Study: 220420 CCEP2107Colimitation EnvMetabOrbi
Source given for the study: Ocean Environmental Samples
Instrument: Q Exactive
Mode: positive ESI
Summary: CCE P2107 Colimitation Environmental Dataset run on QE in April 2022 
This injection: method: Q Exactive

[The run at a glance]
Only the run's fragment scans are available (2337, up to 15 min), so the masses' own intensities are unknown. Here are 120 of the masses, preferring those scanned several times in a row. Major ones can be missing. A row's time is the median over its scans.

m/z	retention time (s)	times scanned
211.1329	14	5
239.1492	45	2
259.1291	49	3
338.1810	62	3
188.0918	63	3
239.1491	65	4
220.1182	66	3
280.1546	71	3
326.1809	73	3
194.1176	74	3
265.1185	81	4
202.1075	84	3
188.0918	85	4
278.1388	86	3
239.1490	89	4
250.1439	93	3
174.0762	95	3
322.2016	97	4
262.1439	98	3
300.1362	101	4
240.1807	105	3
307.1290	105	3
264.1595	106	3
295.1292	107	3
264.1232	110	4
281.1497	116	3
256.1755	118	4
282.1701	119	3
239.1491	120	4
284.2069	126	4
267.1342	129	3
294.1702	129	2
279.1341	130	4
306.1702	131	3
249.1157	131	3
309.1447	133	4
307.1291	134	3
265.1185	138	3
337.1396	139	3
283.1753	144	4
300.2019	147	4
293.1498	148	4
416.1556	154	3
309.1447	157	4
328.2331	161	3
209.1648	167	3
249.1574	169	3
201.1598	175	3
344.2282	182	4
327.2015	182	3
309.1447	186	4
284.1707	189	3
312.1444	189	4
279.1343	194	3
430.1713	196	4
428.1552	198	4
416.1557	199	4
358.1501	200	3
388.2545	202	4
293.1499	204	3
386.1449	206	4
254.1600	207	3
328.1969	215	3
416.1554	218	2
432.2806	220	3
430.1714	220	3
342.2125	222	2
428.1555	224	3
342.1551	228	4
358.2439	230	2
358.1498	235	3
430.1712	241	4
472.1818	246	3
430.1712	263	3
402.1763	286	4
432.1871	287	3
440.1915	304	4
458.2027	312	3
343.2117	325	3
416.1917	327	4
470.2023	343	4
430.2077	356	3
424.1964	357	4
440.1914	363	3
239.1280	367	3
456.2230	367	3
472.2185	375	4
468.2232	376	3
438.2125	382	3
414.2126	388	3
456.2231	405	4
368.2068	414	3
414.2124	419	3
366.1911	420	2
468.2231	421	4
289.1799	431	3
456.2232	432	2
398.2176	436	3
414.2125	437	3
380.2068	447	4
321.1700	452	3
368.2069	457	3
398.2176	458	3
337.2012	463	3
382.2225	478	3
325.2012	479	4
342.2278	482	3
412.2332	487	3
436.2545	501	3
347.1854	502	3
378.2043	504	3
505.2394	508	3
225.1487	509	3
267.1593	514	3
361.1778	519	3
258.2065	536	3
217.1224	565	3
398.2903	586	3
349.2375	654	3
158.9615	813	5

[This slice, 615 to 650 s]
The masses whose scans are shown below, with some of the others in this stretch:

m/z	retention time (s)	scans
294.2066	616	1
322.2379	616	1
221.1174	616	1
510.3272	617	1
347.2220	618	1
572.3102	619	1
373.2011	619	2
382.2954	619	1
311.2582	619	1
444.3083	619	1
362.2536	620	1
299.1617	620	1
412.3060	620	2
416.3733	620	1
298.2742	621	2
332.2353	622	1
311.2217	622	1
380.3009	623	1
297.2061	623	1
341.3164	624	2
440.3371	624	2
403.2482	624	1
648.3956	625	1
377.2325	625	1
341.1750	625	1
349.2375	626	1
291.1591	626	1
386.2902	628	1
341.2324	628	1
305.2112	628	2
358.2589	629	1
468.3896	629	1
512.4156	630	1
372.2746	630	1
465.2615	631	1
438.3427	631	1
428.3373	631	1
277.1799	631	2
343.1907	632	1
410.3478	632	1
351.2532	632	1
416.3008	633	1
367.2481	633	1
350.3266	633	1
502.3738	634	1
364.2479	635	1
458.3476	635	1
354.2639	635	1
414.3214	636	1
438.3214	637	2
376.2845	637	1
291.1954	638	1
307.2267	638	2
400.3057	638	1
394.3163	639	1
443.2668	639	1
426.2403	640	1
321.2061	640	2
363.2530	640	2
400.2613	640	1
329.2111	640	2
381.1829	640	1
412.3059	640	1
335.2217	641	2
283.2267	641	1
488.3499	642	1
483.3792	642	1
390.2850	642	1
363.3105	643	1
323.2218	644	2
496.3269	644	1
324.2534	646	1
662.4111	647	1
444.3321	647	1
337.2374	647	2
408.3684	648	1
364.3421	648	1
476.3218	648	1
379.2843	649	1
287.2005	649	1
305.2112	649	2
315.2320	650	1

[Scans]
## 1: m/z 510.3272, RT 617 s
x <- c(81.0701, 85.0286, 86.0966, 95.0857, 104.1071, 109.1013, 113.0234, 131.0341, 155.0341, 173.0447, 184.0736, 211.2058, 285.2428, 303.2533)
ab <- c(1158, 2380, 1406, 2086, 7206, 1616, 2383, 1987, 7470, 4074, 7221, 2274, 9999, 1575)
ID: Low-mass fragments fit 173.0447 C7H9O5+, 155.0341 C7H7O4+, 131.0341 C5H7O4+, 113.0234 C5H5O3+, 109.1013 C8H13+, 104.1071 C5H14NO+, 95.0857 C7H11+, 86.0966 C5H12N+, 85.0286 C4H5O2+, 81.0701 C6H9+.

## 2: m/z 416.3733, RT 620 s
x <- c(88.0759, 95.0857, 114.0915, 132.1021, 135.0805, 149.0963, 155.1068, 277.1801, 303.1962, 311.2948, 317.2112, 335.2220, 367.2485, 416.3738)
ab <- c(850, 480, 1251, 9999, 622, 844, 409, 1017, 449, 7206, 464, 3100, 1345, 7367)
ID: Ion formula probably C24H50NO4+.
Assigned peaks: 88.0759 C4H10NO+ | 95.0857 C7H11+ | 114.0915 C6H12NO+ | 132.1021 C6H14NO2+ | 135.0805 C9H11O+ | 149.0963 C10H13O+ | 155.1068 C9H15O2+ | 311.2948 C20H39O2+ (C4H11NO2 lost) | 416.3738 precursor

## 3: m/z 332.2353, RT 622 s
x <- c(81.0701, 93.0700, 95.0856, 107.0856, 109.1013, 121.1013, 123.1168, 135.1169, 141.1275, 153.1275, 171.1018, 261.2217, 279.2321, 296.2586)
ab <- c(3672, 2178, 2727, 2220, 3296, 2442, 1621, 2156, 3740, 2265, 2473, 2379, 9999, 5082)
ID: Precursor loses HCl to 296.2586. Low-mass fragments fit 153.1275 C10H17O+, 141.1275 C9H17O+, 135.1169 C10H15+, 123.1168 C9H15+, 121.1013 C9H13+, 109.1013 C8H13+, 107.0856 C8H11+, 95.0856 C7H11+, 93.0700 C7H9+, 81.0701 C6H9+.

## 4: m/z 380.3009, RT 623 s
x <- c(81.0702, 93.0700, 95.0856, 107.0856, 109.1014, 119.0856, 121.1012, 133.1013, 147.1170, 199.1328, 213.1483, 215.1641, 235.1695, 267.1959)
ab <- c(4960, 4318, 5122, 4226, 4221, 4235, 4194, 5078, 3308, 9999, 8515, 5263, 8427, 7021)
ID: C19H42NO6+; most likely C19H38O6 as [M+NH4]+. No structure assigned. A better scan would help confirm this.
Assigned peaks: 81.0702 C6H9+ | 93.0700 C7H9+ | 95.0856 C7H11+ | 107.0856 C8H11+ | 109.1014 C8H13+ | 119.0856 C9H11+ | 121.1012 C9H13+ | 133.1013 C10H13+ | 147.1170 C11H15+ | 199.1328 C11H19O3+ | 267.1959 C16H27O3+

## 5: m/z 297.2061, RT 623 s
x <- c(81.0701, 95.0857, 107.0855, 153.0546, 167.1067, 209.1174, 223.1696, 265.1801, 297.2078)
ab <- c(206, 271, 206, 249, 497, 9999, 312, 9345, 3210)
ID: C17H29O4+; most likely C17H28O4 as [M+H]+. No structure assigned.
Assigned peaks: 167.1067 C10H15O2+ (C7H14O2 lost) | 209.1174 C12H17O3+ (C5H12O lost) | 265.1801 C16H25O3+ (CH4O lost) | 297.2078 precursor

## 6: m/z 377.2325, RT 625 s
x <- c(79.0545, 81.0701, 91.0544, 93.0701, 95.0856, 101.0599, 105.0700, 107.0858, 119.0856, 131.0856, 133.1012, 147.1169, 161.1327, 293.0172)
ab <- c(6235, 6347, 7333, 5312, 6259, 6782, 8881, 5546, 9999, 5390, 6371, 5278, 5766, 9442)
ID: C22H33O5+; most likely C22H32O5 as [M+H]+. No structure assigned.
Assigned peaks: 79.0545 C6H7+ | 81.0701 C6H9+ | 91.0544 C7H7+ | 93.0701 C7H9+ | 95.0856 C7H11+ | 101.0599 C5H9O2+ | 105.0700 C8H9+ | 107.0858 C8H11+ | 119.0856 C9H11+ | 131.0856 C10H11+ | 133.1012 C10H13+ | 147.1169 C11H15+ | 161.1327 C12H17+

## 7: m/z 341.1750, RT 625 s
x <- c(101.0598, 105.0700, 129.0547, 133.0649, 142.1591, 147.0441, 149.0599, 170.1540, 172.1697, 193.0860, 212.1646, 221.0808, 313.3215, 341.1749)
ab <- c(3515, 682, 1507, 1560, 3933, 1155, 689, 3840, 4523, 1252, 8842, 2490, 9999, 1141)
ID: Low-mass fragments fit 172.1697 C10H22NO+, 170.1540 C10H20NO+, 142.1591 C9H20N+, 129.0547 C6H9O3+, 105.0700 C8H9+, 101.0598 C5H9O2+.

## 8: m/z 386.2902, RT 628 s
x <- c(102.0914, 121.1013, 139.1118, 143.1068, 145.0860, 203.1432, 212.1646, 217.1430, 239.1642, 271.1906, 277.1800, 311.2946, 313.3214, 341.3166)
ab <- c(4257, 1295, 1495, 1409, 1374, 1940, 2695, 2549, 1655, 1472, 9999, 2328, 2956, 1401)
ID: Ion formula C21H40NO5+; adduct and structure open.
Assigned peaks: 121.1013 C9H13+ | 139.1118 C9H15O+ | 143.1068 C8H15O2+ | 145.0860 C7H13O3+ | 203.1432 C14H19O+ | 212.1646 C12H22NO2+ (C9H18O3 lost) | 217.1430 C11H21O4+ (C10H19NO lost) | 239.1642 C14H23O3+ (C7H17NO2 lost) | 271.1906 C15H27O4+ (C6H13NO lost) | 311.2946 C20H39O2+ (CHNO3 lost)

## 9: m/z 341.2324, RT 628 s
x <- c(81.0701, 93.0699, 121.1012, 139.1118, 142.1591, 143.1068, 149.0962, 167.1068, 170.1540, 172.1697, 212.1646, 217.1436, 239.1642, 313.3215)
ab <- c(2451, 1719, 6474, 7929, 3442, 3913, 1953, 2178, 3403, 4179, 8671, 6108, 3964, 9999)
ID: Ion formula probably C19H33O5+. A better scan would help confirm this.
Assigned peaks: 81.0701 C6H9+ | 93.0699 C7H9+ | 121.1012 C9H13+ | 139.1118 C9H15O+ | 143.1068 C8H15O2+ (C11H18O3 lost) | 149.0962 C10H13O+ (C9H20O4 lost) | 167.1068 C10H15O2+ (C9H18O3 lost) | 217.1436 C11H21O4+ (C8H12O lost) | 239.1642 C14H23O3+ (C5H10O2 lost)

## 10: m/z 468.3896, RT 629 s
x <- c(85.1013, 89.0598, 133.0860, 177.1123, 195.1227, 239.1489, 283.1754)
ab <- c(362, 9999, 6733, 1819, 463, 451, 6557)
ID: C24H54NO7+; most likely C24H50O7 as [M+NH4]+. No structure assigned. Likely class: Organooxygen compounds.
Assigned peaks: 195.1227 C8H19O5+ | 239.1489 C10H23O6+ | 283.1754 C12H27O7+ (C12H27N lost)
Possible structures for C24H50O7 [M+NH4]+ (probability): Hexaethylene glycol monododecyl ether, CCCCCCCCCCCCOCCOCCOCCOCCOCCOCCO (0.29) | CCCCCCCCCCC(C)OCCOCCOCCOCCOCCOCCO (in silico) (0.05) | none of these (0.66)

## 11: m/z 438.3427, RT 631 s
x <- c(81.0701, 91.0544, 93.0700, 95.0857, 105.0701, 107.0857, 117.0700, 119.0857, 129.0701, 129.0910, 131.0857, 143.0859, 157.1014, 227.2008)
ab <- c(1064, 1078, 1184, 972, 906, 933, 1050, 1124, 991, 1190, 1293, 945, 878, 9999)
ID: Tentatively CCCCCCCCCCCC(=O)OCCOCCOCCOCCOCCO or a related isomer (C22H44O7, [M+NH4]+). A better scan would help confirm this.
Assigned peaks: 81.0701 C6H9+ | 91.0544 C7H7+ | 93.0700 C7H9+ | 95.0857 C7H11+ | 105.0701 C8H9+ | 107.0857 C8H11+ | 117.0700 C9H9+ | 119.0857 C9H11+ | 129.0701 C10H9+ | 129.0910 C7H13O2+ | 131.0857 C10H11+ | 143.0859 C11H11+ | 157.1014 C12H13+ | 227.2008 C14H27O2+
Possible structures for C22H44O7 [M+NH4]+ (probability): CCCCCCCCCCCC(=O)OCCOCCOCCOCCOCCO (0.35) | none of these (0.65)

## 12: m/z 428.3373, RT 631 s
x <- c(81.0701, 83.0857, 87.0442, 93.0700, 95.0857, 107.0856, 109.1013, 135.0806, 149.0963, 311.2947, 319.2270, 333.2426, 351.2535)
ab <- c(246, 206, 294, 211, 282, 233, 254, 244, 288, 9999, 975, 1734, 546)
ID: Ion formula probably C24H46NO5+.
Assigned peaks: 311.2947 C20H39O2+ (C4H7NO3 lost) | 333.2426 C21H33O3+ | 351.2535 C21H35O4+

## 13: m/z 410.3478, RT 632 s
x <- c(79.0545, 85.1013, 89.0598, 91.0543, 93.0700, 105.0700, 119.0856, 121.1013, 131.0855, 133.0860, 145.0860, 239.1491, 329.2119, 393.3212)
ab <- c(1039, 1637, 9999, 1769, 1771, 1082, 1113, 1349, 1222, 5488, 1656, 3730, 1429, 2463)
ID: C21H48NO6+; most likely C21H44O6 as [M+NH4]+. No structure assigned. Likely class: Organooxygen compounds.
Assigned peaks: 79.0545 C6H7+ | 85.1013 C6H13+ | 91.0543 C7H7+ | 93.0700 C7H9+ | 105.0700 C8H9+ | 119.0856 C9H11+ | 121.1013 C9H13+ | 131.0855 C10H11+ | 145.0860 C7H13O3+ | 239.1491 C10H23O6+ (C11H25N lost) | 393.3212 C21H45O6+ (NH3 lost)
Possible structures for C21H44O6 [M+NH4]+ (probability): 2-[2-[2-[2-(2-undecoxyethoxy)ethoxy]ethoxy]ethoxy]ethanol, CCCCCCCCCCCOCCOCCOCCOCCOCCO (0.38) | none of these (0.62)

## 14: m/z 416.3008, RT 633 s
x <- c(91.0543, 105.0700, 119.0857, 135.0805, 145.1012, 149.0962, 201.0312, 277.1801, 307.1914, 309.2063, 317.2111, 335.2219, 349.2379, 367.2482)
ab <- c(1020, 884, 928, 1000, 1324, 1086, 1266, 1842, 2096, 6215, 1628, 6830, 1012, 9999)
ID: C22H42NO6+; most likely C22H38O6 as [M+NH4]+. No structure assigned. A better scan would help confirm this.
Assigned peaks: 91.0543 C7H7+ | 105.0700 C8H9+ | 119.0857 C9H11+ | 135.0805 C9H11O+ | 145.1012 C11H13+ | 149.0962 C10H13O+ | 317.2111 C20H29O3+ | 335.2219 C20H31O4+ | 349.2379 C21H33O4+ | 367.2482 C21H35O5+

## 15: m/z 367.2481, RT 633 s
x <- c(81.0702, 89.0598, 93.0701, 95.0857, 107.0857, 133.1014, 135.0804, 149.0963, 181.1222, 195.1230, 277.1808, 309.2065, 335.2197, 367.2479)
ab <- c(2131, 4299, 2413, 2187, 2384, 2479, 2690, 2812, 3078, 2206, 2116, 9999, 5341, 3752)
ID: C21H35O5+; most likely C21H34O5 as [M+H]+. No structure assigned.
Assigned peaks: 81.0702 C6H9+ | 93.0701 C7H9+ | 95.0857 C7H11+ | 107.0857 C8H11+ | 133.1014 C10H13+ | 135.0804 C9H11O+ | 149.0963 C10H13O+ | 181.1222 C11H17O2+ (C10H18O3 lost) | 195.1230 C8H19O5+ (C13H16 lost) | 277.1808 C17H25O3+ (C4H10O2 lost) | 309.2065 C18H29O4+ (C3H6O lost) | 367.2479 precursor

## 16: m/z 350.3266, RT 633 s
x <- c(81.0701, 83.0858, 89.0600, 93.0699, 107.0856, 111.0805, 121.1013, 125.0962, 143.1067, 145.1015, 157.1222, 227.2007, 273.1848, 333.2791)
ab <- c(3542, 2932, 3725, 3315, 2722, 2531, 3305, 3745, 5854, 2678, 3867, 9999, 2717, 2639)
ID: C19H44NO4+; most likely C19H40O4 as [M+NH4]+. No structure assigned.
Assigned peaks: 81.0701 C6H9+ | 83.0858 C6H11+ | 93.0699 C7H9+ | 107.0856 C8H11+ | 111.0805 C7H11O+ | 121.1013 C9H13+ | 125.0962 C8H13O+ | 143.1067 C8H15O2+ | 157.1222 C9H17O2+

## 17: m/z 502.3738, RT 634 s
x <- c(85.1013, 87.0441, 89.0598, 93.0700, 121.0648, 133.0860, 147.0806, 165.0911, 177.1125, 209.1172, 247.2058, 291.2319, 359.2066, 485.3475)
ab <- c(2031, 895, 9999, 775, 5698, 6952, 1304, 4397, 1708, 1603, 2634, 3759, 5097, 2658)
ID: C27H52NO7+; most likely C27H48O7 as [M+NH4]+. No structure assigned. Likely class: Benzene and substituted derivatives.
Assigned peaks: 85.1013 C6H13+ | 87.0441 C4H7O2+ | 93.0700 C7H9+ | 121.0648 C8H9O+ | 147.0806 C10H11O+ | 165.0911 C10H13O2+ | 209.1172 C12H17O3+ | 247.2058 C17H27O+ | 359.2066 C18H31O7+ (C9H21N lost) | 485.3475 C27H49O7+ (NH3 lost)
Possible structures for C27H48O7 [M+NH4]+ (probability): CCCCCCC(C)(C)c1ccc(OCCOCCOCCOCCOCCOCCO)cc1 (0.21) | CCCCCCCCCc1ccc(OCCOCCOCCOCCOCCOCCO)cc1 (0.14) | none of these (0.65)

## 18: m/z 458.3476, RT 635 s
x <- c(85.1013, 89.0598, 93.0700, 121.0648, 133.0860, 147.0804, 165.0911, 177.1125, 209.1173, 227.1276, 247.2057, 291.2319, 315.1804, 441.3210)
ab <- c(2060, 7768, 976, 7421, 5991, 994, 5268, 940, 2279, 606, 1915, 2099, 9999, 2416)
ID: C25H48NO6+; most likely C25H44O6 as [M+NH4]+. No structure assigned. Likely class: Benzene and substituted derivatives.
Assigned peaks: 85.1013 C6H13+ | 93.0700 C7H9+ | 121.0648 C8H9O+ | 147.0804 C10H11O+ | 165.0911 C10H13O2+ | 209.1173 C12H17O3+ | 227.1276 C12H19O4+ | 247.2057 C17H27O+ | 315.1804 C16H27O6+ (C9H21N lost) | 441.3210 C25H45O6+ (NH3 lost)
Possible structures for C25H44O6 [M+NH4]+ (probability): CCCCCCC(C)(C)c1ccc(OCCOCCOCCOCCOCCO)cc1 (0.28) | CCCCCCCCCc1ccc(OCCOCCOCCOCCOCCO)cc1 (0.14) | none of these (0.58)

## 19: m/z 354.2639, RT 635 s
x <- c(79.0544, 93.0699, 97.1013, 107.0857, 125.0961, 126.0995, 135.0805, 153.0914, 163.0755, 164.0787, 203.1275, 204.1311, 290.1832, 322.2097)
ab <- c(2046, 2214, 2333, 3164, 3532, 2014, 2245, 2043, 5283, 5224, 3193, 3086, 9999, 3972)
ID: Ion formula C20H36NO4+; adduct and structure open.
Assigned peaks: 79.0544 C6H7+ | 93.0699 C7H9+ | 97.1013 C7H13+ | 107.0857 C8H11+ | 125.0961 C8H13O+ | 135.0805 C9H11O+ | 153.0914 C9H13O2+ | 163.0755 C10H11O2+ | 203.1275 C10H19O4+ (C10H17N lost)

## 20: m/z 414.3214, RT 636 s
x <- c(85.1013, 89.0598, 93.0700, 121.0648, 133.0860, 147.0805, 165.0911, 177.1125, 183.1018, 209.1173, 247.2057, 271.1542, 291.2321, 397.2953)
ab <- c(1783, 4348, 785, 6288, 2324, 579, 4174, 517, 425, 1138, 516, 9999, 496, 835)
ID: C23H44NO5+; most likely C23H40O5 as [M+NH4]+. No structure assigned.
Assigned peaks: 85.1013 C6H13+ | 93.0700 C7H9+ | 121.0648 C8H9O+ | 147.0805 C10H11O+ | 165.0911 C10H13O2+ | 183.1018 C10H15O3+ | 209.1173 C12H17O3+ | 271.1542 C14H23O5+ (C9H21N lost) | 397.2953 C23H41O5+ (NH3 lost)

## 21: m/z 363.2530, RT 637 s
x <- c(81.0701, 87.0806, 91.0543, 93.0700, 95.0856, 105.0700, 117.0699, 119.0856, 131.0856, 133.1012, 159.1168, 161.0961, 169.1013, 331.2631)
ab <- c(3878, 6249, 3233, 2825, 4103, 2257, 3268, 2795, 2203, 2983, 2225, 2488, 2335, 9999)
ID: Ion formula C22H35O4+; adduct and structure open.
Assigned peaks: 81.0701 C6H9+ | 87.0806 C5H11O+ | 91.0543 C7H7+ | 93.0700 C7H9+ | 95.0856 C7H11+ | 105.0700 C8H9+ | 117.0699 C9H9+ | 119.0856 C9H11+ | 131.0856 C10H11+ | 133.1012 C10H13+ | 159.1168 C12H15+ | 161.0961 C11H13O+ | 169.1013 C13H13+

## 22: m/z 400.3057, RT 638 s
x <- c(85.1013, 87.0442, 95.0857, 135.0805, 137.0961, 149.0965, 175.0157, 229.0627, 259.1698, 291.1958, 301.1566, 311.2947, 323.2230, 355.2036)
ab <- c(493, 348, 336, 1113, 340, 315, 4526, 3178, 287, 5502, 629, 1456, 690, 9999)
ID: Ion formula C22H42NO5+; adduct and structure open. A better scan would help confirm this. Some main peaks are unassigned, so the spectrum may be mixed.

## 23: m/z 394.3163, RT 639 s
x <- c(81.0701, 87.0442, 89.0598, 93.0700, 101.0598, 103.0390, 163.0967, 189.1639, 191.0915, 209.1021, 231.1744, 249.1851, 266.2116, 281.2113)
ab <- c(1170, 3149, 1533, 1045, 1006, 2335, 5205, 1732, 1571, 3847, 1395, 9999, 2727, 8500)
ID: C20H44NO6+; most likely C20H40O6 as [M+NH4]+. No structure assigned. A better scan would help confirm this.
Assigned peaks: 81.0701 C6H9+ | 87.0442 C4H7O2+ | 89.0598 C4H9O2+ | 93.0700 C7H9+ | 101.0598 C5H9O2+ | 103.0390 C4H7O3+ | 163.0967 C7H15O4+ | 189.1639 C14H21+ | 191.0915 C8H15O5+ | 209.1021 C8H17O6+ (C12H27N lost) | 281.2113 C17H29O3+

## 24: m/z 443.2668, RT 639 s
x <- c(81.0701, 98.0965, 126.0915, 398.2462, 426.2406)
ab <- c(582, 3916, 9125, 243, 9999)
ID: Precursor loses NH3 to 426.2406. Tentative formulas, best first: C27H36N2NaO2+, score 0.53. If right, neutral C27H36N2O2, [M+Na]+. Assuming C27H36N2NaO2+: fragments: 426.2406 C27H33NNaO2+, 126.0915 C7H12NO+, 98.0965 C6H12N+, 81.0701 C6H9+.

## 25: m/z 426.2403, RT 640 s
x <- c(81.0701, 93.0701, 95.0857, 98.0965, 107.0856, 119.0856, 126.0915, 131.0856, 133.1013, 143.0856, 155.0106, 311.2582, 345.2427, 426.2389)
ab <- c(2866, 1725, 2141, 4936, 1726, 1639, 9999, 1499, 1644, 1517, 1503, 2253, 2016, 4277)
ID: Tentative formulas, best first: C22H37NO5P+, score 0.80. Assuming C22H37NO5P+: fragments: 155.0106 C3H8O5P+, 143.0856 C11H11+, 133.1013 C10H13+, 131.0856 C10H11+, 126.0915 C7H12NO+, 119.0856 C9H11+, 107.0856 C8H11+, 98.0965 C6H12N+, 95.0857 C7H11+, 93.0701 C7H9+, 81.0701 C6H9+.

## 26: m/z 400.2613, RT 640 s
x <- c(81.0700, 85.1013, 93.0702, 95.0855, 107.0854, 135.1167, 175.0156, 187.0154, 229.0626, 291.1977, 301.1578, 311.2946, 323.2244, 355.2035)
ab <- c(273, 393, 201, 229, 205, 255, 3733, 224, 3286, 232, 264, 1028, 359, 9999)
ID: Precursor loses C2H7N to 355.2035. Tentative formulas, best first: C21H39NO4P+, score 0.77. Assuming C21H39NO4P+: fragment formulas: 355.2035 C19H32O4P+, 229.0626 C10H14O4P+, 175.0156 C6H8O4P+.

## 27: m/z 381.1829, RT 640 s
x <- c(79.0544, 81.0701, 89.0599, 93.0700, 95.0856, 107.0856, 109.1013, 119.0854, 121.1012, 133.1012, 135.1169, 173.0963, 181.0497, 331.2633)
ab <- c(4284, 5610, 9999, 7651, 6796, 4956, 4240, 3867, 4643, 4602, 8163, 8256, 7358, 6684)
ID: Low-mass fragments fit 135.1169 C10H15+, 133.1012 C10H13+, 121.1012 C9H13+, 119.0854 C9H11+, 109.1013 C8H13+, 107.0856 C8H11+, 95.0856 C7H11+, 93.0700 C7H9+, 89.0599 C4H9O2+, 81.0701 C6H9+, 79.0544 C6H7+.

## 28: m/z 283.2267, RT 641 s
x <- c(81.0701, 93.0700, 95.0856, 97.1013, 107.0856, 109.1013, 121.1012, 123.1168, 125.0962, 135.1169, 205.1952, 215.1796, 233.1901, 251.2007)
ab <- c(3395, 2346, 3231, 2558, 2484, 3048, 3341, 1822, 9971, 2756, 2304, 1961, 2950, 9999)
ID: A weak lead: FA 16:2;O methyl ester, C17H30O3, [M+H]+.
Assigned peaks: 81.0701 C6H9+ | 93.0700 C7H9+ (C10H22O3 lost) | 95.0856 C7H11+ (C10H20O3 lost) | 97.1013 C7H13+ (C10H18O3 lost) | 107.0856 C8H11+ (C9H20O3 lost) | 109.1013 C8H13+ (C9H18O3 lost) | 121.1012 C9H13+ (C8H18O3 lost) | 123.1168 C9H15+ (C8H16O3 lost) | 125.0962 C8H13O+ (C9H18O2 lost) | 135.1169 C10H15+ (C7H16O3 lost) | 205.1952 C15H25+ (C2H6O3 lost) | 215.1796 C16H23+ | 233.1901 C16H25O+ | 251.2007 C16H27O2+ (CH4O lost)

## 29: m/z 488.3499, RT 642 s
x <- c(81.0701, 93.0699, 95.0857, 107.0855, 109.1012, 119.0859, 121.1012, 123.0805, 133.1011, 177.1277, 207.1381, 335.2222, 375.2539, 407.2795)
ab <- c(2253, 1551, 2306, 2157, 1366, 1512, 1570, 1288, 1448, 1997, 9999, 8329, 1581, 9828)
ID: Low-mass fragments fit 133.1011 C10H13+, 123.0805 C8H11O+, 121.1012 C9H13+, 119.0859 C9H11+, 109.1012 C8H13+, 107.0855 C8H11+, 95.0857 C7H11+, 93.0699 C7H9+, 81.0701 C6H9+. Tentative formulas, best first: C26H51NO5P+, score 0.30.

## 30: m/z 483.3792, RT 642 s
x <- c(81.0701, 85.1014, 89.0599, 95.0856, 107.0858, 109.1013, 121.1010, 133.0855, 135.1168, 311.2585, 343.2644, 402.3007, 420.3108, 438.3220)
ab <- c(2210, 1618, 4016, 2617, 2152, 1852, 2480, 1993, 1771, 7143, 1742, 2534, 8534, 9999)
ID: Ion formula probably C27H51N2O5+. This ion alone may not settle the call.
Assigned peaks: 81.0701 C6H9+ | 85.1014 C6H13+ | 95.0856 C7H11+ | 107.0858 C8H11+ | 109.1013 C8H13+ | 121.1010 C9H13+ | 135.1168 C10H15+ | 311.2585 C19H35O3+ (C8H16N2O2 lost) | 402.3007 C25H40NO3+ | 420.3108 C25H42NO4+ | 438.3220 C25H44NO5+ (C2H7N lost)

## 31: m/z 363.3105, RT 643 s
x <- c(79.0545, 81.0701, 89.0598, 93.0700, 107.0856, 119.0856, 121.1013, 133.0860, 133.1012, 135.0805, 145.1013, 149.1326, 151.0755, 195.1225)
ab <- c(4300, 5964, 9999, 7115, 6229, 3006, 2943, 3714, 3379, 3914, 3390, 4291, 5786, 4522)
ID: Tentatively 3,6,9,12-Tetraoxatetracosan-1-ol, CCCCCCCCCCCCOCCOCCOCCOCCO or a related isomer (C20H42O5, [M+H]+).
Assigned peaks: 79.0545 C6H7+ | 81.0701 C6H9+ | 93.0700 C7H9+ | 107.0856 C8H11+ | 119.0856 C9H11+ | 121.1013 C9H13+ | 133.1012 C10H13+ | 135.0805 C9H11O+ | 145.1013 C11H13+ | 149.1326 C11H17+ | 195.1225 C8H19O5+ (C12H24 lost)

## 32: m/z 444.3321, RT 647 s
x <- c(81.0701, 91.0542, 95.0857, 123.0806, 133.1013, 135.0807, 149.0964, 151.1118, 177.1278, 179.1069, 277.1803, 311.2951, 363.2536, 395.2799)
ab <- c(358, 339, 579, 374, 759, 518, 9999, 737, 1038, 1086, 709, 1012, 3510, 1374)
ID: C24H46NO6+; most likely C24H42O6 as [M+NH4]+. No structure assigned.
Assigned peaks: 95.0857 C7H11+ | 133.1013 C10H13+ | 135.0807 C9H11O+ | 149.0964 C10H13O+ | 151.1118 C10H15O+ | 177.1278 C12H17O+ | 179.1069 C11H15O2+ | 311.2951 C20H39O2+ (C4H7NO4 lost) | 363.2536 C22H35O4+ | 395.2799 C23H39O5+

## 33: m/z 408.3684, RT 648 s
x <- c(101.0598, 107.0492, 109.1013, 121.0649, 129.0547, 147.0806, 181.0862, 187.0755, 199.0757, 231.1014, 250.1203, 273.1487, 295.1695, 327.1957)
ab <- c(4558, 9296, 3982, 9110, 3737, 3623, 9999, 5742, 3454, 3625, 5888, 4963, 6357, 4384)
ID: Ion formula probably C22H50NO5+.

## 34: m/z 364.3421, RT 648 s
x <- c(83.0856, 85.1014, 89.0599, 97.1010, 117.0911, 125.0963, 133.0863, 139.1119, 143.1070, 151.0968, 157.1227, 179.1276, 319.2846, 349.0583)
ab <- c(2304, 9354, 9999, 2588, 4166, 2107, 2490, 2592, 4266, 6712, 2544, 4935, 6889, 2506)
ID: C20H46NO4+; most likely C20H42O4 as [M+NH4]+. No structure assigned.
Assigned peaks: 83.0856 C6H11+ | 85.1014 C6H13+ | 97.1010 C7H13+ | 117.0911 C6H13O2+ | 125.0963 C8H13O+ | 139.1119 C9H15O+ | 143.1070 C8H15O2+ | 151.0968 C6H15O4+ | 157.1227 C9H17O2+ | 179.1276 C8H19O4+ (C12H27N lost) | 319.2846 C18H39O4+ (C2H7N lost)
Possible structures for C20H42O4 [M+NH4]+ (probability): 2-[2-(2-tetradecoxyethoxy)ethoxy]ethanol, CCCCCCCCCCCCCCOCCOCCOCCO (0.06) | 1-[2-[2-(2-ethoxyethoxy)ethoxy]ethoxy]dodecane, CCCCCCCCCCCCOCCOCCOCCOCC (0.04) | none of these (0.90)

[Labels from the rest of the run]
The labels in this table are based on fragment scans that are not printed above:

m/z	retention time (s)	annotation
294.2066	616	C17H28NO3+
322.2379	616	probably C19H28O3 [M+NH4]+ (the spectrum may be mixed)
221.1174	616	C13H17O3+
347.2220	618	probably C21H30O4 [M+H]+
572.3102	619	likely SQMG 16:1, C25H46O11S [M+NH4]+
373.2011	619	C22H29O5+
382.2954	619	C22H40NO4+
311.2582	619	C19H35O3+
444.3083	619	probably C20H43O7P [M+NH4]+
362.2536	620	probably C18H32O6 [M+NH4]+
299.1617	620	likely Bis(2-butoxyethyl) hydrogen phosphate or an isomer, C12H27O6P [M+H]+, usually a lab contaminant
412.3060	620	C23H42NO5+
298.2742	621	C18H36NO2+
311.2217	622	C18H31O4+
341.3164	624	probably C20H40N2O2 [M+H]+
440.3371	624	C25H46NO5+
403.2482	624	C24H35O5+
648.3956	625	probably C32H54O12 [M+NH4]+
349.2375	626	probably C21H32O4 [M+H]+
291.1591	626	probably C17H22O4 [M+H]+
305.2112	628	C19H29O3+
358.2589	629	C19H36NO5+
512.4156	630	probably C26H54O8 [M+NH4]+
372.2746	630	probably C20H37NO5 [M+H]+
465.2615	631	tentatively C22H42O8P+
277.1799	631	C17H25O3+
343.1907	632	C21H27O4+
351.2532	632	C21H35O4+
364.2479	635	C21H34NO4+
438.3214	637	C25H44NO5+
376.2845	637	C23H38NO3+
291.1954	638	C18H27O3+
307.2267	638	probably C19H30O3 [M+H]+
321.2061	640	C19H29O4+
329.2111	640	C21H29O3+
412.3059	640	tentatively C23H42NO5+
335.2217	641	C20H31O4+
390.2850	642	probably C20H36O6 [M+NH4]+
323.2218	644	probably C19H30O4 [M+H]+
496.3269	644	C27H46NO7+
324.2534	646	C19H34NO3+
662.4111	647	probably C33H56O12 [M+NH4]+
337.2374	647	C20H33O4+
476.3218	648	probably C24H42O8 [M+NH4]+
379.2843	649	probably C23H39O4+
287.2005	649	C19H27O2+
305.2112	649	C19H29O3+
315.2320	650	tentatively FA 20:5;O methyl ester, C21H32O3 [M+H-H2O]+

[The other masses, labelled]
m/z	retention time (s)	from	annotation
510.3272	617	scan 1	no label
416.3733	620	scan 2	tentatively C24H50NO4+
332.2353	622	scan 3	no label
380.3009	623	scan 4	probably C19H38O6 [M+NH4]+
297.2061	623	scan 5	probably C17H28O4 [M+H]+
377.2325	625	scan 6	probably C22H32O5 [M+H]+
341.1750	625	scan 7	no label
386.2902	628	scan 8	C21H40NO5+
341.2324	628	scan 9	tentatively C19H33O5+
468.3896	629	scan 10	probably C24H50O7 [M+NH4]+
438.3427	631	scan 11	tentatively CCCCCCCCCCCC(=O)OCCOCCOCCOCCOCCO or an isomer, C22H44O7 [M+NH4]+, usually a lab contaminant
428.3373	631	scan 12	tentatively C24H46NO5+
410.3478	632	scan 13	probably C21H44O6 [M+NH4]+
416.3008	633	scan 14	probably C22H38O6 [M+NH4]+
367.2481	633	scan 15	probably C21H34O5 [M+H]+
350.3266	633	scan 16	probably C19H40O4 [M+NH4]+
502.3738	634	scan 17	probably C27H48O7 [M+NH4]+
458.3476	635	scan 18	probably C25H44O6 [M+NH4]+
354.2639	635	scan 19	C20H36NO4+
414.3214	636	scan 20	probably C23H40O5 [M+NH4]+
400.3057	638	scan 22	probably C22H42NO5+ (the spectrum may be mixed)
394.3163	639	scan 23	probably C20H40O6 [M+NH4]+
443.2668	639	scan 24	no label
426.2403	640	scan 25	no label
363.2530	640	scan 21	C22H35O4+
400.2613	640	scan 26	no label
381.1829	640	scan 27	no label
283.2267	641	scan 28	tentatively FA 16:2;O methyl ester, C17H30O3 [M+H]+
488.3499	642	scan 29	no label
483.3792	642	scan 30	tentatively C27H51N2O5+
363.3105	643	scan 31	tentatively 3,6,9,12-Tetraoxatetracosan-1-ol or an isomer, C20H42O5 [M+H]+, usually a lab contaminant
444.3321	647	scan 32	probably C24H42O6 [M+NH4]+
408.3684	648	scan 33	tentatively C22H50NO5+
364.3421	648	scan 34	probably C20H42O4 [M+NH4]+